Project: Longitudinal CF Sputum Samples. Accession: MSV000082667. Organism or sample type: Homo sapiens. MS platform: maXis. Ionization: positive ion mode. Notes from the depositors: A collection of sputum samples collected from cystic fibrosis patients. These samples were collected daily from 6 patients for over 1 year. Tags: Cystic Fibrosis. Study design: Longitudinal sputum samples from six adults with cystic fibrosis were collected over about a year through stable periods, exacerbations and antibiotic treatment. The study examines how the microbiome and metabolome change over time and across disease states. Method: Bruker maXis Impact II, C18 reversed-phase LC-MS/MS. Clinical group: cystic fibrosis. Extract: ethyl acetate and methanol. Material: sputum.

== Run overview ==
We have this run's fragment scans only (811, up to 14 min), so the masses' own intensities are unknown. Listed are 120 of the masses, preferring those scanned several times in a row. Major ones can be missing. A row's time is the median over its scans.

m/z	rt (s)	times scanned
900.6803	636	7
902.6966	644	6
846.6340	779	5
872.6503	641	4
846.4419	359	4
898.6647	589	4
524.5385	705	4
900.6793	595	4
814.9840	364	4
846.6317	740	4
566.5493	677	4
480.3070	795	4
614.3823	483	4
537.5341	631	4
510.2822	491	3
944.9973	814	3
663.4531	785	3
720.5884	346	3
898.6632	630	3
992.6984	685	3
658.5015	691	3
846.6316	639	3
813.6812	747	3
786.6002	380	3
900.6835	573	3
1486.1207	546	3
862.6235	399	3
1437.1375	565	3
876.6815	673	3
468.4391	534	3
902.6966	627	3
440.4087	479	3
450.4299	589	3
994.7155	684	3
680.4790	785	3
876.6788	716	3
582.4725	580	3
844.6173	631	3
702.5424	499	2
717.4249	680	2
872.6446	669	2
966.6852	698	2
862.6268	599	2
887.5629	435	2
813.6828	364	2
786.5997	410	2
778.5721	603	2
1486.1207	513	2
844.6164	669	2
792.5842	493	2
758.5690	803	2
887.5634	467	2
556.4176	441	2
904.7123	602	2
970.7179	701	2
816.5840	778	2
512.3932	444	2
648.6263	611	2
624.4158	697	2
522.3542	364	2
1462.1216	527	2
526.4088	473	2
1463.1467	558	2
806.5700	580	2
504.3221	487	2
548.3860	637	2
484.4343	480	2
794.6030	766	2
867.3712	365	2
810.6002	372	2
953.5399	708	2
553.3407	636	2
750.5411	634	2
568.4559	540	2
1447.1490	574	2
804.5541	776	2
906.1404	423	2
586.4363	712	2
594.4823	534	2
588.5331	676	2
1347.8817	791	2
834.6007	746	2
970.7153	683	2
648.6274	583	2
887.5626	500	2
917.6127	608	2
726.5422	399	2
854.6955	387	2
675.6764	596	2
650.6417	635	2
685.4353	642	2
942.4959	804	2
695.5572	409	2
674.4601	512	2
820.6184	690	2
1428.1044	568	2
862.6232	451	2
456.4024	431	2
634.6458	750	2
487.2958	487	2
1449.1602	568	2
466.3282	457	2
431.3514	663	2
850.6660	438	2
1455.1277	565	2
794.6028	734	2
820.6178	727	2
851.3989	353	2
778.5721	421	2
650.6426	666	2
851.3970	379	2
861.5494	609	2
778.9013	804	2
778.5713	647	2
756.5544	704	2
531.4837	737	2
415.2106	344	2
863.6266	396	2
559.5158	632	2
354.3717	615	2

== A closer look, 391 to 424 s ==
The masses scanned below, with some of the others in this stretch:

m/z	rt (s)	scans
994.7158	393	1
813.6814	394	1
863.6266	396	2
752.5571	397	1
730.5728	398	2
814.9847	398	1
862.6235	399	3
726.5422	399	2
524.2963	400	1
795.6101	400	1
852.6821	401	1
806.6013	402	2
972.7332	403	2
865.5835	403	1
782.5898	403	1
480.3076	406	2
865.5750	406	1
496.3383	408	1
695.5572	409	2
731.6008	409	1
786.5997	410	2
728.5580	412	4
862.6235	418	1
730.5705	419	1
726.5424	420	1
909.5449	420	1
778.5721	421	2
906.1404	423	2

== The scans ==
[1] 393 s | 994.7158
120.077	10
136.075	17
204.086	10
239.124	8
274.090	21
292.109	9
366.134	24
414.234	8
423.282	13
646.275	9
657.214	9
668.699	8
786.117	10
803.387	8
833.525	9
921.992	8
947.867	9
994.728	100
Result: Likely the lipid Hex2Cer 42:2;O2 (C54H101NO13, [M+Na]+). This ion alone may not settle the call.

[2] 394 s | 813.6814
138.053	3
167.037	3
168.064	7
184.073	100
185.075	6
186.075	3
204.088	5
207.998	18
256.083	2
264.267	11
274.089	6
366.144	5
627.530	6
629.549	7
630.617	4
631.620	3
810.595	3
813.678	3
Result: Assigned product ions: 264.267 C18H34N+, 168.064 C8H10NO3+. Lipid: SM 42:2;O2 (C47H93N2O6P, [M+H]+).

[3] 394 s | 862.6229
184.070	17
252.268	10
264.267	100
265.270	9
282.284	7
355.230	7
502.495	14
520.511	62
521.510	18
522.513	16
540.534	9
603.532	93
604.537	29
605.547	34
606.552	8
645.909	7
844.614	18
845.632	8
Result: Likely formula C46H87NO13 ([M+H]+, ion C46H88NO13+). Likely class: Sphingolipids.

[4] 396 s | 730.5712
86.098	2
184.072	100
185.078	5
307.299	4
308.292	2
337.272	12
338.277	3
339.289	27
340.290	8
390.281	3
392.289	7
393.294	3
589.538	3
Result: Composition C41H81NO7P+; not identified further. Likely class: Glycerophospholipids.

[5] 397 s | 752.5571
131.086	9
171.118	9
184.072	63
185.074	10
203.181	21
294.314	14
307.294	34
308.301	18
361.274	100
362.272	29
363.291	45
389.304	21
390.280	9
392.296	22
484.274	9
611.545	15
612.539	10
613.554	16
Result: Composition C43H79NO7P+; not identified further. Likely class: Glycerophospholipids.

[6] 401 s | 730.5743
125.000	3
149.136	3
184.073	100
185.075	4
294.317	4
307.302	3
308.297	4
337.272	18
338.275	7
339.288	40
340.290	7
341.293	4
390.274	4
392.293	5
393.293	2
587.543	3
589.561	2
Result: Composition C41H81NO7P+; not identified further. Likely class: Glycerophospholipids.

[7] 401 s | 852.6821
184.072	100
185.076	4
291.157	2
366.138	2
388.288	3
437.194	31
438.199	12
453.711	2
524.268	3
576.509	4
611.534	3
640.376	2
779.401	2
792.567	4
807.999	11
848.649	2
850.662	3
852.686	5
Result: Level 3: PC O-42:4 | C50H94NO7P | [M+H]+.

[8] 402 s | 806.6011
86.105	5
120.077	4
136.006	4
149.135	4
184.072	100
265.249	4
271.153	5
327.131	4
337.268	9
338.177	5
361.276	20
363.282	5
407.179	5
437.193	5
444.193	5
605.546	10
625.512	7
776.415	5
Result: Formula only (level 4): ion C47H85NO7P+; adduct uncertain.

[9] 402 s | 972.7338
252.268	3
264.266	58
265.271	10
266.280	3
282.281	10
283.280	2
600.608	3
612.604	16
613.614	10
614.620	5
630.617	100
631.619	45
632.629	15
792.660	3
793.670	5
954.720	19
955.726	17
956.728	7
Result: Peaks explained: 630.617 C42H80NO2+, 264.266 C18H34N+. Likely formula C54H101NO13 ([M+H]+, ion C54H102NO13+). Likely class: Sphingolipids.

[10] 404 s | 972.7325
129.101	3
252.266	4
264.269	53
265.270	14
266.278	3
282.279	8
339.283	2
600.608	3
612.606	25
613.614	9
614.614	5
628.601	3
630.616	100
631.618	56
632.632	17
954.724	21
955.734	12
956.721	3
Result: Peaks explained: 954.724 C54H100NO12+, 632.632 C42H82NO2+, 630.616 C42H80NO2+, 613.614 C39H81O4+, 612.606 C42H78NO+, 264.269 C18H34N+. Likely formula C54H101NO13 ([M+H]+, ion C54H102NO13+). Likely class: Sphingolipids.

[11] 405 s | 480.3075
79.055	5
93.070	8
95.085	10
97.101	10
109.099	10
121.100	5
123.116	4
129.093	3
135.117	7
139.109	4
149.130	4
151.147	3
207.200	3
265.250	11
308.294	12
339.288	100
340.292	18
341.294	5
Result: Lipid: LPE 18:1 (C23H46NO7P, [M+H]+). The chain is known only by its carbons and double bonds.

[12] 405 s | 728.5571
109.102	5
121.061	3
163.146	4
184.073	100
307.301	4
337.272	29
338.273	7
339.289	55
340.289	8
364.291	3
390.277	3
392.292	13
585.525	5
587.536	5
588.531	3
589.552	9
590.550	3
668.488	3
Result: Composition C41H79NO7P+; not identified further. Likely class: Glycerophospholipids.

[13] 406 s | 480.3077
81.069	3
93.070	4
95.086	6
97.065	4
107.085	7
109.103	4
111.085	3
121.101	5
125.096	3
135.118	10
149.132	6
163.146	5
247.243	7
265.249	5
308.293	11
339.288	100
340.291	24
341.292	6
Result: Level 3: LPE 18:1 | C23H46NO7P | [M+H]+.

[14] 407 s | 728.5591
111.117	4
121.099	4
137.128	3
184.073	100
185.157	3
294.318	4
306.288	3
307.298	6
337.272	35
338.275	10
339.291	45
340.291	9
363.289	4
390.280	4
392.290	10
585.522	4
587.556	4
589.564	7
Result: Fragments: 363.289 C23H39O3+, 337.272 C21H37O3+, 307.298 C21H39O+. Composition C41H79NO7P+; not identified further. Likely class: Glycerophospholipids.

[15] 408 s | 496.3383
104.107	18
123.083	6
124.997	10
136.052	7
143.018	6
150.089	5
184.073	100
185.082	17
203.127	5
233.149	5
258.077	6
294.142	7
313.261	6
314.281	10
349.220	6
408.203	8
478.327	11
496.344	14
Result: LPC 16:0, C24H50NO7P, [M+H]+; lysophosphatidylcholine by its class-specific fragments.

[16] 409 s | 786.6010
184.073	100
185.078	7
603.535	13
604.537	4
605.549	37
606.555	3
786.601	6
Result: Assigned product ions: 605.549 C39H73O4+, 603.535 C39H71O4+. Level 3: PC 36:2 | C44H84NO8P | [M+H]+.

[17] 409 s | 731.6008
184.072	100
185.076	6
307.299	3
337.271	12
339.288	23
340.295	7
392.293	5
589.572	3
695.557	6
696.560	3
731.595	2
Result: [M+H]+ of SM 36:1;O2, C41H83N2O6P (rule-based lipid annotation).

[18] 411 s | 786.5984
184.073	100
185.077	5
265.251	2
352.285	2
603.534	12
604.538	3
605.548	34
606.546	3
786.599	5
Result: Fragments are those of a phosphatidylcholine. Mass fits PC 36:2, C44H84NO8P, as [M+H]+. Sum composition; the individual chains are not resolved.

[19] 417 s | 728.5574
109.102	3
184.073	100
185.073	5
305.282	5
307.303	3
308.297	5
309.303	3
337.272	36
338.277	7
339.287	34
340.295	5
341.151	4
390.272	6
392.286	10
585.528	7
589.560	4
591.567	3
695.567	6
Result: Fragments: 585.528 C39H69O3+, 339.287 C21H39O3+, 337.272 C21H37O3+. Composition C41H79NO7P+; not identified further. Likely class: Glycerophospholipids.

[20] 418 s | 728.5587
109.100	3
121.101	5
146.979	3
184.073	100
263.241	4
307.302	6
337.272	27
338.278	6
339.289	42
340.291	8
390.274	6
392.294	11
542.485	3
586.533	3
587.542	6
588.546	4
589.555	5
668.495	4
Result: Composition C41H79NO7P+; not identified further. Likely class: Glycerophospholipids.

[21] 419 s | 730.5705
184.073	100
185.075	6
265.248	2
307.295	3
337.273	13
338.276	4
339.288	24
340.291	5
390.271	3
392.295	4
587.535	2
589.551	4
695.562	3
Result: Fragments: 339.288 C21H39O3+, 337.273 C21H37O3+. Composition C41H81NO7P+; not identified further. Likely class: Glycerophospholipids.

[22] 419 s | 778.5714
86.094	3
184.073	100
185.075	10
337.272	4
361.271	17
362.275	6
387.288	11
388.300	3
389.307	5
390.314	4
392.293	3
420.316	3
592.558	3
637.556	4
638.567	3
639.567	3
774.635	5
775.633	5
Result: Best ion formula, uncertain: C45H81NO7P+. Likely class: Glycerophospholipids.

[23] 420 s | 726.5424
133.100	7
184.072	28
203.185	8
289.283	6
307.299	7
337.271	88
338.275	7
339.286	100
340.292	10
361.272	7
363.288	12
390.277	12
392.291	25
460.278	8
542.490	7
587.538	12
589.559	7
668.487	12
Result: Likely formula C41H76NO7P ([M+H]+, ion C41H77NO7P+). Likely class: Glycerophospholipids.

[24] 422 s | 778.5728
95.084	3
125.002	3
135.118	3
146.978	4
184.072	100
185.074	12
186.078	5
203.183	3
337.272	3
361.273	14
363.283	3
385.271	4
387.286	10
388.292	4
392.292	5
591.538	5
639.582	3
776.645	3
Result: Assigned ions: 591.538 C38H71O4+, 387.286 C25H39O3+, 361.273 C23H37O3+. Likely formula C45H80NO7P ([M+H]+, ion C45H81NO7P+). Likely class: Glycerophospholipids.

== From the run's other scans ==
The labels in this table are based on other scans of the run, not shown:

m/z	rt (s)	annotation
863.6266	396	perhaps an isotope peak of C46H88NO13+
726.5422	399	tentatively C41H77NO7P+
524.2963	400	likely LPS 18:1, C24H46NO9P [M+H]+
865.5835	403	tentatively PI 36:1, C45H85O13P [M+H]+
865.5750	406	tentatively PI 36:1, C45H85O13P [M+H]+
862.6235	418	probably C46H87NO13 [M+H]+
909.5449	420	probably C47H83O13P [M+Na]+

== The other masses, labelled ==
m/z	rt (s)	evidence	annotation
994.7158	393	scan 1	likely Hex2Cer 42:2;O2, C54H101NO13 [M+Na]+
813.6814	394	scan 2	SM 42:2;O2, C47H93N2O6P [M+H]+
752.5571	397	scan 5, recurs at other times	C43H79NO7P+ (perhaps background, or a peak's tail)
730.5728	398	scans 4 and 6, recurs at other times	C41H81NO7P+ (perhaps background, or a peak's tail)
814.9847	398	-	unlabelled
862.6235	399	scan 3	probably C46H87NO13 [M+H]+
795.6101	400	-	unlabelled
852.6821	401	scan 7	PC O-42:4, C50H94NO7P [M+H]+
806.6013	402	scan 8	C47H85NO7P+
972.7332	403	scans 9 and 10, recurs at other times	probably C54H101NO13 [M+H]+ (perhaps background, or a peak's tail)
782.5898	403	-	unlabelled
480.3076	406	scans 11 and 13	LPE 18:1, C23H46NO7P [M+H]+
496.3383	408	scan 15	LPC 16:0, C24H50NO7P [M+H]+
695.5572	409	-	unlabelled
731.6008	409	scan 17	SM 36:1;O2, C41H83N2O6P [M+H]+
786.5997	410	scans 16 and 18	PC 36:2, C44H84NO8P [M+H]+
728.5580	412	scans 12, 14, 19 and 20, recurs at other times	C41H79NO7P+ (perhaps background, or a peak's tail)
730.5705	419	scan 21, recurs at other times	C41H81NO7P+ (perhaps background, or a peak's tail)
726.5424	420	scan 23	probably C41H76NO7P [M+H]+
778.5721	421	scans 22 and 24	probably C45H80NO7P [M+H]+
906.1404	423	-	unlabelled